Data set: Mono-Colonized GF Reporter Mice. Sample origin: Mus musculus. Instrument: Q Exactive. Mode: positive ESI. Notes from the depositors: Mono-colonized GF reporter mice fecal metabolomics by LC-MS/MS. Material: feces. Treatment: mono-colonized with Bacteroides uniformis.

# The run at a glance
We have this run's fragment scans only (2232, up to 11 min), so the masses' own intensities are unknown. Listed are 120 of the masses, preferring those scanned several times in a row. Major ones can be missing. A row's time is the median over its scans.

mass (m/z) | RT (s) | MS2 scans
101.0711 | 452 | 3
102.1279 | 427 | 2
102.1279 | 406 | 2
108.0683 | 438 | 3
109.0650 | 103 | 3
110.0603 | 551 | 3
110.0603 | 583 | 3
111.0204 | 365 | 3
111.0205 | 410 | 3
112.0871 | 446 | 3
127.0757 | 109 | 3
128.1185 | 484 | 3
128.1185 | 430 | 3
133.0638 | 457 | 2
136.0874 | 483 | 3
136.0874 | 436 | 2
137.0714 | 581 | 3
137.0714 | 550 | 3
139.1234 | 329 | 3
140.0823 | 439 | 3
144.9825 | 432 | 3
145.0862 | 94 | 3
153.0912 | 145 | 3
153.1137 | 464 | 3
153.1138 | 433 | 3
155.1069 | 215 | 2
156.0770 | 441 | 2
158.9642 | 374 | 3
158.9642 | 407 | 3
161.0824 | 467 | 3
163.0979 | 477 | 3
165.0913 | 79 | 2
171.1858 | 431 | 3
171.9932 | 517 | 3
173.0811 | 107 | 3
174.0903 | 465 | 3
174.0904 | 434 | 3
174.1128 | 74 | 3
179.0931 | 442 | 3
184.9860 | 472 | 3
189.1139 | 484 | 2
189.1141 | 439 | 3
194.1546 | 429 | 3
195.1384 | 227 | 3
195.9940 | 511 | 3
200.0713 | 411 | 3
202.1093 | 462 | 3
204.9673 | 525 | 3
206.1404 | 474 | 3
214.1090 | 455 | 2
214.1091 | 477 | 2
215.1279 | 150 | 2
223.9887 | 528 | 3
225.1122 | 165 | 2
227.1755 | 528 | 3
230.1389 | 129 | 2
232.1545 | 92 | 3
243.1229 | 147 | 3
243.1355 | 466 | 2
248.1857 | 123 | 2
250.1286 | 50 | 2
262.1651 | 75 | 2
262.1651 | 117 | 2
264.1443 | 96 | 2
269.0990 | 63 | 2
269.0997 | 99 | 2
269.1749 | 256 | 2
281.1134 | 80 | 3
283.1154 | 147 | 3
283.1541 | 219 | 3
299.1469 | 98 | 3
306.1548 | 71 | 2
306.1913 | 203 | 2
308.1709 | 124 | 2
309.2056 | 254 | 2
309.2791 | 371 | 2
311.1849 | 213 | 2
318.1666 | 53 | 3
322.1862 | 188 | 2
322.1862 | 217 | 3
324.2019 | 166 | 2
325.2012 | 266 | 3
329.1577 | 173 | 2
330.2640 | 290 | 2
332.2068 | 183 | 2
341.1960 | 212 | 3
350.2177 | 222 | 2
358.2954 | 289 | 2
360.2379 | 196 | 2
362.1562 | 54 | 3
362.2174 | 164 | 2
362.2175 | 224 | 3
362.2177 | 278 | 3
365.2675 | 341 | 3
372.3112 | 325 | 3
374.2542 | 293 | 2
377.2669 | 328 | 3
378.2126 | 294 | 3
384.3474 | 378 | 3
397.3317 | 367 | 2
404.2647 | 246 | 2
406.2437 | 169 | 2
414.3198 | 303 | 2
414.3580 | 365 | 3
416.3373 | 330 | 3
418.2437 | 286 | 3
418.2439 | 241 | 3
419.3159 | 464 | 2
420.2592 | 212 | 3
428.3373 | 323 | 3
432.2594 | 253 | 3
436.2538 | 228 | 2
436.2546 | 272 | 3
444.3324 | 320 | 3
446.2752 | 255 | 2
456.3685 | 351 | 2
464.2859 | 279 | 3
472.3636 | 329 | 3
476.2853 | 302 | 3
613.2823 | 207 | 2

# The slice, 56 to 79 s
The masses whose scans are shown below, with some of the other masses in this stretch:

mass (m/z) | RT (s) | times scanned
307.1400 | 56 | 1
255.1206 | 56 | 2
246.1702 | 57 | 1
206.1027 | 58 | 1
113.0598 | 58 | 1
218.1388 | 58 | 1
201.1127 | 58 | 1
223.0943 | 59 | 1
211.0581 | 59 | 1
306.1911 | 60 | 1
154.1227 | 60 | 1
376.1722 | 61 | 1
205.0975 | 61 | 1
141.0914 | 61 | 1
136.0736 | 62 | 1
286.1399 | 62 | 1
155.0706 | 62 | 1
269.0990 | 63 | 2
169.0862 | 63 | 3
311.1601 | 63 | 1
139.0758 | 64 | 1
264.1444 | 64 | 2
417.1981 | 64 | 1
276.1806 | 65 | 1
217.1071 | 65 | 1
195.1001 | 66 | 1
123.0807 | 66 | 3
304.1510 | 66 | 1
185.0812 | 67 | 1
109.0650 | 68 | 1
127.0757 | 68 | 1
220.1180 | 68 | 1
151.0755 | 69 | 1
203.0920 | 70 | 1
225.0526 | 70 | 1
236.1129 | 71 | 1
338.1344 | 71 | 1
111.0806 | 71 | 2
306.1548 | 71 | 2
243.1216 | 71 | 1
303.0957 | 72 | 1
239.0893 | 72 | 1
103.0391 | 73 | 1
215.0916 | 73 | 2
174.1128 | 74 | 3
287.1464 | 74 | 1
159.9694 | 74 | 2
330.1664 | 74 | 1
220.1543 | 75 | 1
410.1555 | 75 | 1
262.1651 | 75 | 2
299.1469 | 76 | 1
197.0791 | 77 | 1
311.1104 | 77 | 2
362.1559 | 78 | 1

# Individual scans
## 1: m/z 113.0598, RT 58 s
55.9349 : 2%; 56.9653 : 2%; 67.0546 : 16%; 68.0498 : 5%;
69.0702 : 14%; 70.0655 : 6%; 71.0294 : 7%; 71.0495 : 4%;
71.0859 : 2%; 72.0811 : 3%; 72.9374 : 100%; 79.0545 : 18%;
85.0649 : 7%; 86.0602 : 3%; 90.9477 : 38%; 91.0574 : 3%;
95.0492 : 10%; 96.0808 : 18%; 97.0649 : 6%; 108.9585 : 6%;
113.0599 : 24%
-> Ion formula probably C6H9O2+. This scan alone may not settle the call. Some main peaks are unassigned, so the spectrum may be mixed.

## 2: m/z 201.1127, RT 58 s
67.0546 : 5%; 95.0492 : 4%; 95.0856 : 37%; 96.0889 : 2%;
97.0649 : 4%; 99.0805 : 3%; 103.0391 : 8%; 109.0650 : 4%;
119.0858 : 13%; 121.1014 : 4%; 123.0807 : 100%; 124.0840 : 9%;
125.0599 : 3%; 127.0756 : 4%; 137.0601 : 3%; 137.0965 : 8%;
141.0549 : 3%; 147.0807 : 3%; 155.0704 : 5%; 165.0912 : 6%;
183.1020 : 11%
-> The ion is C10H17O4+. Estimated probability 0.99.
Peak formulas, by exact mass: 67.0546 = C5H7+ (loss of C5H10O4); 95.0856 = C7H11+ (loss of C3H6O4); 97.0649 = C6H9O+ (loss of C4H8O3); 103.0391 = C4H7O3+ (loss of C6H10O); 119.0858 = C9H11+; 127.0756 = C7H11O2+ (loss of C3H6O2); 155.0704 = C8H11O3+ (loss of C2H6O); 165.0912 = C10H13O2+ (loss of 2 H2O); 183.1020 = C10H15O3+ (loss of H2O)

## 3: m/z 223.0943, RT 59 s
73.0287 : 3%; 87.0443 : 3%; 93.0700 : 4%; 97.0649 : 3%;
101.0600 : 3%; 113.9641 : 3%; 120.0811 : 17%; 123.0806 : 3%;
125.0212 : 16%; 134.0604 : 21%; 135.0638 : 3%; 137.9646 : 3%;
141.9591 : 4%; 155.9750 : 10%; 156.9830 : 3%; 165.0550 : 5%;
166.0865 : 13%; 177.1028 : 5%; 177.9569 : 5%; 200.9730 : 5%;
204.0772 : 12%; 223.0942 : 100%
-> By mass alone: 120.0811 C8H10N+, 101.0600 C5H9O2+, 97.0649 C6H9O+, 93.0700 C7H9+, 87.0443 C4H7O2+, 73.0287 C3H5O2+. Possible markers: 120.0811 (phenylalanine immonium).

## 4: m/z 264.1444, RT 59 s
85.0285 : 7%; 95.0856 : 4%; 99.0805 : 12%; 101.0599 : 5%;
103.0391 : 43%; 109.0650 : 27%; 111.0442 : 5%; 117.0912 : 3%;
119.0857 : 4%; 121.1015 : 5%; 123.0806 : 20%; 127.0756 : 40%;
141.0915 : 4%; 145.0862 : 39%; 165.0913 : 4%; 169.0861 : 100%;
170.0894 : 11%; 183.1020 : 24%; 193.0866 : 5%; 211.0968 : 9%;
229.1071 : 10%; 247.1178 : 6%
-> The ion is C11H22NO6+. Estimated probability 0.99.
Peak formulas, by exact mass: 85.0285 = C4H5O2+ (loss of C7H17NO4); 95.0856 = C7H11+ (loss of C4H11NO6); 99.0805 = C6H11O+ (loss of C5H11NO5); 101.0599 = C5H9O2+ (loss of C6H13NO4); 103.0391 = C4H7O3+ (loss of C7H15NO3); 109.0650 = C7H9O+; 111.0442 = C6H7O2+; 127.0756 = C7H11O2+ (loss of C4H11NO4); 141.0915 = C8H13O2+ (loss of C3H9NO4); 145.0862 = C7H13O3+ (loss of C4H9NO3); 169.0861 = C9H13O3+; 183.1020 = C10H15O3+; 193.0866 = C11H13O3+; 211.0968 = C11H15O4+ (loss of 2 H2O + NH3); 229.1071 = C11H17O5+ (loss of H2O + NH3); 247.1178 = C11H19O6+ (loss of NH3)

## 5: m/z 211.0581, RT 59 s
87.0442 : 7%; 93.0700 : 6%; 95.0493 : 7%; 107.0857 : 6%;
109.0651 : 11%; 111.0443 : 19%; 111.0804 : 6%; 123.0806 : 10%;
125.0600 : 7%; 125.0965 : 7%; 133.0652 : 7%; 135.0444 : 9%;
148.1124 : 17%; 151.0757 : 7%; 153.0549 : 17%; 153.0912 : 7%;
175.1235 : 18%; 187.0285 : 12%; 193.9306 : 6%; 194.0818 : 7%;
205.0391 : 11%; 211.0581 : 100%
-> The ion is C8H12NaO5+. Another ion of the same compound would help confirm this.

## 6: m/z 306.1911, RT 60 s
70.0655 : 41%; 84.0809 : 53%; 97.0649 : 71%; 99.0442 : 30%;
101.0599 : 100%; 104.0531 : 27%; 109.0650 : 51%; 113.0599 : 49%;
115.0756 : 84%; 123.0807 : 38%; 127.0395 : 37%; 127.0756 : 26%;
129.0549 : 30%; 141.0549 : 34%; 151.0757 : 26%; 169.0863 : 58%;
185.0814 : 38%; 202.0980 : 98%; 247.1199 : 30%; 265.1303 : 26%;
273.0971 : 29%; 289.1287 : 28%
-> Ion formula probably C14H28NO6+. Estimated probability 0.56.
Peak formulas, by exact mass: 97.0649 = C6H9O+; 99.0442 = C5H7O2+; 101.0599 = C5H9O2+; 109.0650 = C7H9O+; 113.0599 = C6H9O2+ (loss of C8H19NO4); 115.0756 = C6H11O2+ (loss of C8H17NO4); 127.0395 = C6H7O3+; 127.0756 = C7H11O2+ (loss of C7H17NO4); 129.0549 = C6H9O3+ (loss of C8H19NO3); 141.0549 = C7H9O3+; 151.0757 = C9H11O2+

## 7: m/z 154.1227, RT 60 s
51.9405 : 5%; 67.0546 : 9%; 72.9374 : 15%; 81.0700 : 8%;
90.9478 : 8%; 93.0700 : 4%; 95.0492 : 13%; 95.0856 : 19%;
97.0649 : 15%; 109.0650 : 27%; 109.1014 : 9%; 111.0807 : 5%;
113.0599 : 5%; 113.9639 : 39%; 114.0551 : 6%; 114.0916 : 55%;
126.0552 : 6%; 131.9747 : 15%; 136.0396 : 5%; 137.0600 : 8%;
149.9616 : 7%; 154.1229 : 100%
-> The ion is C9H16NO+. Estimated probability 0.97.
Peak formulas, by exact mass: 67.0546 = C5H7+ (loss of C4H9NO); 81.0700 = C6H9+ (loss of C3H7NO); 93.0700 = C7H9+ (loss of C2H7NO); 95.0492 = C6H7O+ (loss of C3H9N); 95.0856 = C7H11+ (loss of C2H5NO); 97.0649 = C6H9O+ (loss of C3H7N); 109.0650 = C7H9O+ (loss of C2H7N); 109.1014 = C8H13+ (loss of CH3NO); 111.0807 = C7H11O+ (loss of C2H5N); 114.0916 = C6H12NO+ (loss of C3H4); 154.1229 = C9H16NO+ precursor
Structure candidates for C9H17NO2 [M+H-H2O]+, most likely first: gabapentin, NCC1(CC(=O)O)CCCCC1: 0.20; other: 0.80

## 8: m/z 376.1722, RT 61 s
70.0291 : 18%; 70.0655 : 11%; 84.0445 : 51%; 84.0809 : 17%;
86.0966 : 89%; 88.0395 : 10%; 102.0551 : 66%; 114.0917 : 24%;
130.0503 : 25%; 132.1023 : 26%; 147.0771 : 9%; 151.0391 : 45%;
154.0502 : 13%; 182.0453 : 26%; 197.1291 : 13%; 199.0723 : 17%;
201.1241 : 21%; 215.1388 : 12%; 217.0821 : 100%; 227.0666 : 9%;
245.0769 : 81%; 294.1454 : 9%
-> Likely formula C15H25N3O8 ([M+H]+, ion C15H26N3O8+). Estimated probability 0.96.
Peak formulas, by exact mass: 70.0291 = C3H4NO+; 70.0655 = C4H8N+; 84.0445 = C4H6NO+; 84.0809 = C5H10N+; 86.0966 = C5H12N+; 88.0395 = C3H6NO2+; 102.0551 = C4H8NO2+; 114.0917 = C6H12NO+; 130.0503 = C5H8NO3+; 132.1023 = C6H14NO2+; 147.0771 = C5H11N2O3+; 151.0391 = C8H7O3+; 154.0502 = C7H8NO3+; 182.0453 = C8H8NO4+ (loss of C7H18N2O4); 197.1291 = C10H17N2O2+ (loss of C5H9NO6); 199.0723 = C8H11N2O4+ (loss of C7H15NO4); 201.1241 = C9H17N2O3+ (loss of C6H9NO5); 215.1388 = C10H19N2O3+ (loss of C5H7NO5); 217.0821 = C8H13N2O5+ (loss of C7H13NO3); 227.0666 = C9H11N2O5+ (loss of C6H15NO3); 245.0769 = C9H13N2O6+ (loss of C6H13NO2); 294.1454 = C14H20N3O4+
Structure candidates for C15H25N3O8 [M+H]+, most likely first: Asp-Glu-Ile, CCC(C)C(NC(=O)C(CCC(=O)O)NC(=O)C(N)CC(=O)O)C(=O)O: 0.09; Asp-Glu-Leu, CC(C)CC(NC(=O)C(CCC(=O)O)NC(=O)C(N)CC(=O)O)C(=O)O: 0.08; other: 0.83

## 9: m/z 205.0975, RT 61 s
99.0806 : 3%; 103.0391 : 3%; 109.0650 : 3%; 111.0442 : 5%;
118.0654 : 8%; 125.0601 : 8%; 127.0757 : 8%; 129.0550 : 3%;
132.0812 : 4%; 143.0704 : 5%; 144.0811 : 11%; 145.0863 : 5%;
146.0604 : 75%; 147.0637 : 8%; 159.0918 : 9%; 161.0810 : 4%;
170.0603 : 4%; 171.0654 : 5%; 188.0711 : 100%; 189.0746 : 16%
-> Tentative: Tryptophan (C11H12N2O2, [M+H]+), NC(Cc1c[nH]c2ccccc12)C(=O)O, or a close isomer. Alternative with the same formula: O=C(O)CNCc1c[nH]c2ccccc12. Belongs to Indoles and derivatives.
Peak formulas, by exact mass: 118.0654 = C8H8N+ (loss of C3H5NO2); 132.0812 = C9H10N+ (loss of C2H3NO2); 144.0811 = C10H10N+ (loss of CH3NO2); 146.0604 = C9H8NO+ (loss of C2H5NO); 159.0918 = C10H11N2+ (loss of CH2O2); 170.0603 = C11H8NO+ (loss of H2O + NH3); 188.0711 = C11H10NO2+ (loss of NH3)

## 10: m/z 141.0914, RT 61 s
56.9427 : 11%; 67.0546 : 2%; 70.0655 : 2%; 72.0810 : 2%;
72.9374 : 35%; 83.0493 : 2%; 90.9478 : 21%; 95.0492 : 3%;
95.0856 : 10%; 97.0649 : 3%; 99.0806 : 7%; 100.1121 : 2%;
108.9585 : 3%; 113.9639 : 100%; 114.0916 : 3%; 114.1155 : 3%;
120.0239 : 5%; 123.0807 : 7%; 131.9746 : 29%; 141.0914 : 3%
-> Likely formula C8H12O2 ([M+H]+, ion C8H13O2+). Some main peaks are unassigned, so the spectrum may be mixed.

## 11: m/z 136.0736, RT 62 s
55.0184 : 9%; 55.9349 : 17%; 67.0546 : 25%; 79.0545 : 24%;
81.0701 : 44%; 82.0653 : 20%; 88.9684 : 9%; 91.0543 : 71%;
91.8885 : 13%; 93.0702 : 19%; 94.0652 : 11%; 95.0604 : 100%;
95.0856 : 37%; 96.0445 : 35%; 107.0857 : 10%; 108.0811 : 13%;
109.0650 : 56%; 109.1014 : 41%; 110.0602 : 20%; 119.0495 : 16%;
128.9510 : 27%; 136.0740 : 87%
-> By mass alone: 95.0604 C5H7N2+, 94.0652 C6H8N+, 82.0653 C5H8N+, 81.0701 C6H9+, 67.0546 C5H7+, 55.0184 C3H3O+.

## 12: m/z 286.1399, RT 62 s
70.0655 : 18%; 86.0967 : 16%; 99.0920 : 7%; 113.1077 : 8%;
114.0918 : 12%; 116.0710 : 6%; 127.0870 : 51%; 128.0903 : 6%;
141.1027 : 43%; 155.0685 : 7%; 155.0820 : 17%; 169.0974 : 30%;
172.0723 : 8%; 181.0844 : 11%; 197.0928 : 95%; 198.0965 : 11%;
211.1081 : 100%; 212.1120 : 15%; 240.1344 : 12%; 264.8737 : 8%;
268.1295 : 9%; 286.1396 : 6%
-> Likely formula C12H19N3O5 ([M+H]+, ion C12H20N3O5+). Estimated probability 0.77. Likely class: Carboxylic acids and derivatives.
Peak formulas, by exact mass: 70.0655 = C4H8N+; 86.0967 = C5H12N+; 99.0920 = C5H11N2+ (loss of C7H9NO5); 113.1077 = C6H13N2+ (loss of C6H7NO5); 114.0918 = C6H12NO+ (loss of C6H8N2O4); 116.0710 = C5H10NO2+ (loss of C7H10N2O3); 127.0870 = C6H11N2O+ (loss of C6H9NO4); 141.1027 = C7H13N2O+ (loss of C5H7NO4); 155.0820 = C7H11N2O2+ (loss of C5H9NO3); 169.0974 = C8H13N2O2+ (loss of C4H7NO3); 172.0723 = C6H10N3O3+ (loss of C6H10O2); 181.0844 = C8H11N3O2+•; 197.0928 = C9H13N2O3+ (loss of C3H7NO2); 211.1081 = C10H15N2O3+ (loss of C2H5NO2); 240.1344 = C11H18N3O3+ (loss of CH2O2); 268.1295 = C12H18N3O4+ (loss of H2O); 286.1396 = C12H20N3O5+ precursor

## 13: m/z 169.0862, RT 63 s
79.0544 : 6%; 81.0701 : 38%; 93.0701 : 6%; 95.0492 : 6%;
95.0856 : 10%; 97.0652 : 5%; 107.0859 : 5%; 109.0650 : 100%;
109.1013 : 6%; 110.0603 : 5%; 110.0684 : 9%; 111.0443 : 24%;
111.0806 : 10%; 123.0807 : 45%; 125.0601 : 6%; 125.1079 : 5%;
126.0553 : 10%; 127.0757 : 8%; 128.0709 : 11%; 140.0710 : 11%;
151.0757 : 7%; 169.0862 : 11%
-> The ion is C9H13O3+. Possibly formed in the source. Estimated probability 1.00.
Peak formulas, by exact mass: 79.0544 = C6H7+ (loss of C3H6O3); 81.0701 = C6H9+ (loss of C3H4O3); 93.0701 = C7H9+ (loss of C2H4O3); 95.0492 = C6H7O+ (loss of C3H6O2); 95.0856 = C7H11+ (loss of C2H2O3); 97.0652 = C6H9O+ (loss of C3H4O2); 107.0859 = C8H11+ (loss of CH2O3); 109.0650 = C7H9O+ (loss of C2H4O2); 111.0443 = C6H7O2+ (loss of C3H6O); 111.0806 = C7H11O+ (loss of C2H2O2); 125.0601 = C7H9O2+ (loss of C2H4O); 127.0757 = C7H11O2+ (loss of C2H2O); 151.0757 = C9H11O2+ (loss of H2O); 169.0862 = C9H13O3+ precursor

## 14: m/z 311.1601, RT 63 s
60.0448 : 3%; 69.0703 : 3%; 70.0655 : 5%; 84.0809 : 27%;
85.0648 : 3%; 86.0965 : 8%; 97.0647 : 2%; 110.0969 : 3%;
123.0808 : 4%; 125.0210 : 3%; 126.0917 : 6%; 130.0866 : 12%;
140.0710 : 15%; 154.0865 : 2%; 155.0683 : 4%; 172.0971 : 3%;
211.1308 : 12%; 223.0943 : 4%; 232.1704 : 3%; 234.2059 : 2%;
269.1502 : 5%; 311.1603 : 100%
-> Likely formula C15H22N2O5 ([M+H]+, ion C15H23N2O5+). Estimated probability 0.91. Likely class: Carboxylic acids and derivatives.
Peak formulas, by exact mass: 60.0448 = C2H6NO+; 69.0703 = C5H9+; 70.0655 = C4H8N+; 84.0809 = C5H10N+; 85.0648 = C5H9O+; 86.0965 = C5H12N+; 97.0647 = C6H9O+; 110.0969 = C7H12N+; 126.0917 = C7H12NO+ (loss of C8H11NO4); 130.0866 = C6H12NO2+ (loss of C9H11NO3); 140.0710 = C7H10NO2+ (loss of C8H13NO3); 154.0865 = C8H12NO2+ (loss of C7H11NO3); 172.0971 = C8H14NO3+ (loss of C7H9NO2); 269.1502 = C13H21N2O4+ (loss of C2H2O); 311.1603 = C15H23N2O5+ precursor
Structure candidates for C15H22N2O5 [M+H]+, most likely first: COc1cn(CCCCC(NC(C)=O)C(=O)O)c(C)cc1=O (in silico): 0.07; CCc1c(O)c(=O)ccn1CCCCC(NC(C)=O)C(=O)O (in silico): 0.03; other: 0.90

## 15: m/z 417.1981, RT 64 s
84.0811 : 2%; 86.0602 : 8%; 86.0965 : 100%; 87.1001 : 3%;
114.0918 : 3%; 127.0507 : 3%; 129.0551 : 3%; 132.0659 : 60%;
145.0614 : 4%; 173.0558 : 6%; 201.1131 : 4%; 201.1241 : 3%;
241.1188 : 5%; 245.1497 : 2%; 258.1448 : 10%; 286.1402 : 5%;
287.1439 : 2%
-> Likely formula C17H28N4O8 ([M+H]+, ion C17H29N4O8+). Estimated probability 0.99. Likely class: Carboxylic acids and derivatives.
Peak formulas, by exact mass: 86.0602 = C4H8NO+; 86.0965 = C5H12N+; 132.0659 = C5H10NO3+; 145.0614 = C5H9N2O3+; 173.0558 = C6H9N2O4+; 241.1188 = C11H17N2O4+ (loss of C6H12N2O4); 258.1448 = C11H20N3O4+ (loss of C6H9NO4); 286.1402 = C12H20N3O5+ (loss of C5H9NO3)
Structure candidates for C17H28N4O8 [M+H]+, most likely first: CCC(C)C(NC(=O)C(CC(=O)O)NC(=O)CN)C(=O)N1CC(O)CC1C(=O)O (in silico): 0.15; CC(C)CC(NC(=O)C(CC(=O)O)NC(=O)CN)C(=O)N1CC(O)CC1C(=O)O (in silico): 0.04; other: 0.81

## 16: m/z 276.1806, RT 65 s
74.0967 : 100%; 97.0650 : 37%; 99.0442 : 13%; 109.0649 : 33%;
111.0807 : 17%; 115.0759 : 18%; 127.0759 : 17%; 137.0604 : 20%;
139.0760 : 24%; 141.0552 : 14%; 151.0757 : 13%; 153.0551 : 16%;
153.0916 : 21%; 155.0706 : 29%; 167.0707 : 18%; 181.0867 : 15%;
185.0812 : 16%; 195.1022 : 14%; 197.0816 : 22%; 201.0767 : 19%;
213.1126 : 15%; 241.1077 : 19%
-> Ion formula probably C13H26NO5+. This scan alone may not settle the call. Estimated probability 0.69.
Peak formulas, by exact mass: 74.0967 = C4H12N+; 97.0650 = C6H9O+ (loss of C7H17NO4); 99.0442 = C5H7O2+ (loss of C8H19NO3); 109.0649 = C7H9O+; 111.0807 = C7H11O+ (loss of C6H15NO4); 115.0759 = C6H11O2+ (loss of C7H15NO3); 127.0759 = C7H11O2+ (loss of C6H15NO3); 137.0604 = C8H9O2+; 139.0760 = C8H11O2+; 141.0552 = C7H9O3+; 151.0757 = C9H11O2+; 181.0867 = C10H13O3+; 195.1022 = C11H15O3+; 213.1126 = C11H17O4+

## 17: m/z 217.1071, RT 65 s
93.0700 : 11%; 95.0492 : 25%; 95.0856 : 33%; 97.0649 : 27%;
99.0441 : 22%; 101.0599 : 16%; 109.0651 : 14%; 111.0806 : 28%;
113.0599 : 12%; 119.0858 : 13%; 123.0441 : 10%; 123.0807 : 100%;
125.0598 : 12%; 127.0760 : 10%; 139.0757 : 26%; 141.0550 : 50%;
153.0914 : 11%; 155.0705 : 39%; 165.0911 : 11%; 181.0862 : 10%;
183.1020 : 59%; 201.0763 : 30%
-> Likely formula C10H16O5 ([M+H]+, ion C10H17O5+). Estimated probability 0.85.
Peak formulas, by exact mass: 93.0700 = C7H9+ (loss of C3H8O5); 95.0492 = C6H7O+ (loss of C4H10O4); 95.0856 = C7H11+ (loss of C3H6O5); 97.0649 = C6H9O+ (loss of C4H8O4); 99.0441 = C5H7O2+ (loss of C5H10O3); 101.0599 = C5H9O2+ (loss of C5H8O3); 109.0651 = C7H9O+ (loss of C3H8O4); 111.0806 = C7H11O+ (loss of C3H6O4); 113.0599 = C6H9O2+ (loss of C4H8O3); 119.0858 = C9H11+; 123.0441 = C7H7O2+; 125.0598 = C7H9O2+ (loss of C3H8O3); 127.0760 = C7H11O2+ (loss of C3H6O3); 139.0757 = C8H11O2+ (loss of C2H6O3); 141.0550 = C7H9O3+ (loss of C3H8O2); 153.0914 = C9H13O2+ (loss of CH2O2 + H2O); 155.0705 = C8H11O3+ (loss of C2H6O2); 181.0862 = C10H13O3+ (loss of 2 H2O); 201.0763 = C9H13O5+ (loss of CH4)

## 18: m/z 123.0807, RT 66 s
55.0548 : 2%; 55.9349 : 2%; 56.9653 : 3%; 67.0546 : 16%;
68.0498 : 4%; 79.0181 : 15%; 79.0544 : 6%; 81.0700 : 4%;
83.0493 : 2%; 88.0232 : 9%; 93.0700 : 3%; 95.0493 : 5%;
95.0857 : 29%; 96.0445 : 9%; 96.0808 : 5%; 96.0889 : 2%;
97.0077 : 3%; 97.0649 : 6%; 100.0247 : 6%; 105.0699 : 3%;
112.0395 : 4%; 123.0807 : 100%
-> The ion is C8H11O+. Estimated probability 1.00.
Peak formulas, by exact mass: 55.0548 = C4H7+ (loss of C4H4O); 67.0546 = C5H7+ (loss of C3H4O); 79.0181 = C5H3O+ (loss of C3H8); 79.0544 = C6H7+ (loss of C2H4O); 81.0700 = C6H9+ (loss of C2H2O); 83.0493 = C5H7O+ (loss of C3H4); 93.0700 = C7H9+ (loss of CH2O); 95.0493 = C6H7O+ (loss of C2H4); 95.0857 = C7H11+ (loss of CO); 97.0649 = C6H9O+ (loss of C2H2); 105.0699 = C8H9+ (loss of H2O)

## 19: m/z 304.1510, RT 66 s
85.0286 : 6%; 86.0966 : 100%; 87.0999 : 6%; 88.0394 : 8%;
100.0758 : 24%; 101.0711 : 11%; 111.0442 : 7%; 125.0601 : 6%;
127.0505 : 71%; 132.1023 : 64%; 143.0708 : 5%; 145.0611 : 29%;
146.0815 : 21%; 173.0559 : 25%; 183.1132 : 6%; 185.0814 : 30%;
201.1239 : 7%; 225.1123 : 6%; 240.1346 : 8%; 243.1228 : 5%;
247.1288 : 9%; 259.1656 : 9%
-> Likely formula C12H21N3O6 ([M+H]+, ion C12H22N3O6+). Estimated probability 0.98.
Peak formulas, by exact mass: 85.0286 = C4H5O2+; 86.0966 = C5H12N+; 88.0394 = C3H6NO2+; 100.0758 = C5H10NO+; 101.0711 = C4H9N2O+; 111.0442 = C6H7O2+ (loss of C6H15N3O4); 125.0601 = C7H9O2+ (loss of C5H13N3O4); 127.0505 = C5H7N2O2+ (loss of C7H15NO4); 132.1023 = C6H14NO2+ (loss of C6H8N2O4); 143.0708 = C7H11O3+ (loss of C5H11N3O3); 145.0611 = C5H9N2O3+ (loss of C7H13NO3); 146.0815 = C6H12NO3+ (loss of C6H10N2O3); 173.0559 = C6H9N2O4+ (loss of C6H13NO2); 183.1132 = C9H15N2O2+ (loss of C3H7NO4); 185.0814 = C9H13O4+ (loss of C3H9N3O2); 201.1239 = C9H17N2O3+ (loss of C3H5NO3); 240.1346 = C11H18N3O3+ (loss of CH2O2 + H2O); 247.1288 = C10H19N2O5+ (loss of C2H3NO)
Structure candidates for C12H21N3O6 [M+H]+, most likely first: Gly-Asp-Ile, CCC(C)C(NC(=O)C(CC(=O)O)NC(=O)CN)C(=O)O: 0.08; Gly-Asp-Leu, CC(C)CC(NC(=O)C(CC(=O)O)NC(=O)CN)C(=O)O: 0.06; other: 0.86

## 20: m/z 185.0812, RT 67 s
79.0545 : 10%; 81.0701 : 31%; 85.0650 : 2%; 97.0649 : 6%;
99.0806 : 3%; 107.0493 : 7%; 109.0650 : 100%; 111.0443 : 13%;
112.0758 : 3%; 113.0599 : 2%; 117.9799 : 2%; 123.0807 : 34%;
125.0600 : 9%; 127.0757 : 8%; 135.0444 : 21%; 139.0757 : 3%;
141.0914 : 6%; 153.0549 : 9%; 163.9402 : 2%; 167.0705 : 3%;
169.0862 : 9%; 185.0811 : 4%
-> The ion is C9H13O4+. Estimated probability 0.99.
Peak formulas, by exact mass: 79.0545 = C6H7+ (loss of C3H6O4); 81.0701 = C6H9+ (loss of C3H4O4); 97.0649 = C6H9O+ (loss of C3H4O3); 107.0493 = C7H7O+ (loss of C2H6O3); 109.0650 = C7H9O+ (loss of C2H4O3); 111.0443 = C6H7O2+ (loss of C3H6O2); 125.0600 = C7H9O2+ (loss of C2H4O2); 127.0757 = C7H11O2+ (loss of C2H2O2); 135.0444 = C8H7O2+; 141.0914 = C8H13O2+ (loss of CO2); 153.0549 = C8H9O3+ (loss of CH4O); 185.0811 = C9H13O4+ precursor

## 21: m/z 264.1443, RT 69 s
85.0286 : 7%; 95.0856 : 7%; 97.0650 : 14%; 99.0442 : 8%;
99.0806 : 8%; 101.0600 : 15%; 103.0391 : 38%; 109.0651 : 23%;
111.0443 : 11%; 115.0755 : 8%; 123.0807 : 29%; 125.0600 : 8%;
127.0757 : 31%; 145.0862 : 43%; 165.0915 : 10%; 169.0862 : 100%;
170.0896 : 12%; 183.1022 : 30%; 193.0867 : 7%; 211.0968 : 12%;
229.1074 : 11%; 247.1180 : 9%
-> The ion is C11H22NO6+. Estimated probability 0.99.
Peak formulas, by exact mass: 85.0286 = C4H5O2+ (loss of C7H17NO4); 95.0856 = C7H11+ (loss of C4H11NO6); 97.0650 = C6H9O+ (loss of C5H13NO5); 99.0442 = C5H7O2+ (loss of C6H15NO4); 99.0806 = C6H11O+ (loss of C5H11NO5); 101.0600 = C5H9O2+ (loss of C6H13NO4); 103.0391 = C4H7O3+ (loss of C7H15NO3); 109.0651 = C7H9O+; 111.0443 = C6H7O2+; 115.0755 = C6H11O2+ (loss of C5H11NO4); 125.0600 = C7H9O2+; 127.0757 = C7H11O2+ (loss of C4H11NO4); 145.0862 = C7H13O3+ (loss of C4H9NO3); 165.0915 = C10H13O2+; 169.0862 = C9H13O3+; 183.1022 = C10H15O3+; 193.0867 = C11H13O3+; 211.0968 = C11H15O4+ (loss of 2 H2O + NH3); 229.1074 = C11H17O5+ (loss of H2O + NH3); 247.1180 = C11H19O6+ (loss of NH3)

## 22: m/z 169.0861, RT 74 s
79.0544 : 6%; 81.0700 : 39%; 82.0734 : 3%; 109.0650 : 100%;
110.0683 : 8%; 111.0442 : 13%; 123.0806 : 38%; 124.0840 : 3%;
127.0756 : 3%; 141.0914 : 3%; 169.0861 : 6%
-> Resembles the [M+H-H2O]+ spectrum of Vanylglycol (COc1cc(C(O)CO)ccc1O, m/z 167.0703); the precursor differs by +H2. Ion formula C9H13O3+. The scaffold is a hypothesis.
Peak formulas, by exact mass: 79.0544 = C6H7+ (loss of C3H6O3); 81.0700 = C6H9+ (loss of C3H4O3); 109.0650 = C7H9O+ (loss of C2H4O2); 111.0442 = C6H7O2+ (loss of C3H6O); 127.0756 = C7H11O2+ (loss of C2H2O); 169.0861 = C9H13O3+ precursor

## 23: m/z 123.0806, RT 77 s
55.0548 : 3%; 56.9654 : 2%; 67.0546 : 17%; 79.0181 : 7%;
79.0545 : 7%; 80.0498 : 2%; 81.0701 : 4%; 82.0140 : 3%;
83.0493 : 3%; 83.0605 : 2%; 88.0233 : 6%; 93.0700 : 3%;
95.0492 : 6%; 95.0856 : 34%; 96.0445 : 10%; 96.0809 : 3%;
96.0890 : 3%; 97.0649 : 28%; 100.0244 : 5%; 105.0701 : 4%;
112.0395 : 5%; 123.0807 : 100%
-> The ion is C8H11O+. Estimated probability 1.00.
Peak formulas, by exact mass: 55.0548 = C4H7+ (loss of C4H4O); 67.0546 = C5H7+ (loss of C3H4O); 79.0181 = C5H3O+ (loss of C3H8); 79.0545 = C6H7+ (loss of C2H4O); 81.0701 = C6H9+ (loss of C2H2O); 83.0493 = C5H7O+ (loss of C3H4); 93.0700 = C7H9+ (loss of CH2O); 95.0492 = C6H7O+ (loss of C2H4); 95.0856 = C7H11+ (loss of CO); 97.0649 = C6H9O+ (loss of C2H2); 105.0701 = C8H9+ (loss of H2O)

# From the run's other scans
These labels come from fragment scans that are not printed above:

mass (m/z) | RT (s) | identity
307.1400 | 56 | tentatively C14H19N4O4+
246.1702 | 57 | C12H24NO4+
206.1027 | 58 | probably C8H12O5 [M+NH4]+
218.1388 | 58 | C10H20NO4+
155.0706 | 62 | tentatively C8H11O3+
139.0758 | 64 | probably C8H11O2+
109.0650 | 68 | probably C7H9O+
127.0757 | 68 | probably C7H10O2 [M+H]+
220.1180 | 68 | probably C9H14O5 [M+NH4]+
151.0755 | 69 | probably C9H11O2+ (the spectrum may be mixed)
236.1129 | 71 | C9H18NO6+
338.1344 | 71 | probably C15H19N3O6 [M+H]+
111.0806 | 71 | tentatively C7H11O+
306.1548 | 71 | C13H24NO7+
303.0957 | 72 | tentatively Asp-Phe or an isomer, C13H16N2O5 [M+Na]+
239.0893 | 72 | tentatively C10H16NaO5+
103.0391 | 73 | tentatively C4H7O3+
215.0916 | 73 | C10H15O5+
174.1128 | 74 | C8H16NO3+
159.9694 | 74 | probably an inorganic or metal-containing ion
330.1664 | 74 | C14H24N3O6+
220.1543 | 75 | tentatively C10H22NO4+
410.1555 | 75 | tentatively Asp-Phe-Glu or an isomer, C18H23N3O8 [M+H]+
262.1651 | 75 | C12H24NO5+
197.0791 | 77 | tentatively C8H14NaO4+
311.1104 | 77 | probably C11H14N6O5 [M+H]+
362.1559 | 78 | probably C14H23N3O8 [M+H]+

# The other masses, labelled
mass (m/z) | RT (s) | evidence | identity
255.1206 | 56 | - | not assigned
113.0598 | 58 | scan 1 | tentatively C6H9O2+ (the spectrum may be mixed)
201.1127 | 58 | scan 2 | C10H17O4+
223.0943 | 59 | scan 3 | not assigned
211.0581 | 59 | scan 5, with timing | probably [M+Na]+ of the molecule that gives 206.1027 (C8H12O5)
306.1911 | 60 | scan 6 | tentatively C14H28NO6+
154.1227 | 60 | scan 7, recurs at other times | C9H16NO+ (perhaps background, or a peak's tail)
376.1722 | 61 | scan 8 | probably C15H25N3O8 [M+H]+
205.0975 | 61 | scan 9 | tentatively Tryptophan or an isomer, C11H12N2O2 [M+H]+
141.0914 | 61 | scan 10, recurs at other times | probably C8H12O2 [M+H]+ (the spectrum may be mixed) (perhaps background, or a peak's tail)
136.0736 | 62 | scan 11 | not assigned
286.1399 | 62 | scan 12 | probably C12H19N3O5 [M+H]+
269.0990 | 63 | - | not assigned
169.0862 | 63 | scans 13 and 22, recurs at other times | C9H13O3+ (perhaps background, or a peak's tail)
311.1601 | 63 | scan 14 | probably C15H22N2O5 [M+H]+
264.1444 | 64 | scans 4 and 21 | C11H22NO6+
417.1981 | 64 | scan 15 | probably C17H28N4O8 [M+H]+
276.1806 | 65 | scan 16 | tentatively C13H26NO5+
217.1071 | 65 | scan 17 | probably C10H16O5 [M+H]+
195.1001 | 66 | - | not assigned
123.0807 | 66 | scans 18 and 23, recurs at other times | C8H11O+ (perhaps background, or a peak's tail)
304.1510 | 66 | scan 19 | probably C12H21N3O6 [M+H]+
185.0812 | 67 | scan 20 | C9H13O4+
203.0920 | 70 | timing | probably [M+H]+ of the molecule that gives 220.1180 (C9H14O5)
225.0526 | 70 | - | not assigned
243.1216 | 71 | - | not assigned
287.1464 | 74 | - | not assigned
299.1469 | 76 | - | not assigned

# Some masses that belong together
- At 58 s, 2 masses probably come from one molecule, C8H12O5: 206.1027 [M+NH4]+ and 211.0581 [M+Na]+.
- At 68 s, 2 masses probably come from one molecule, C9H14O5: 220.1180 [M+NH4]+ and 203.0920 [M+H]+.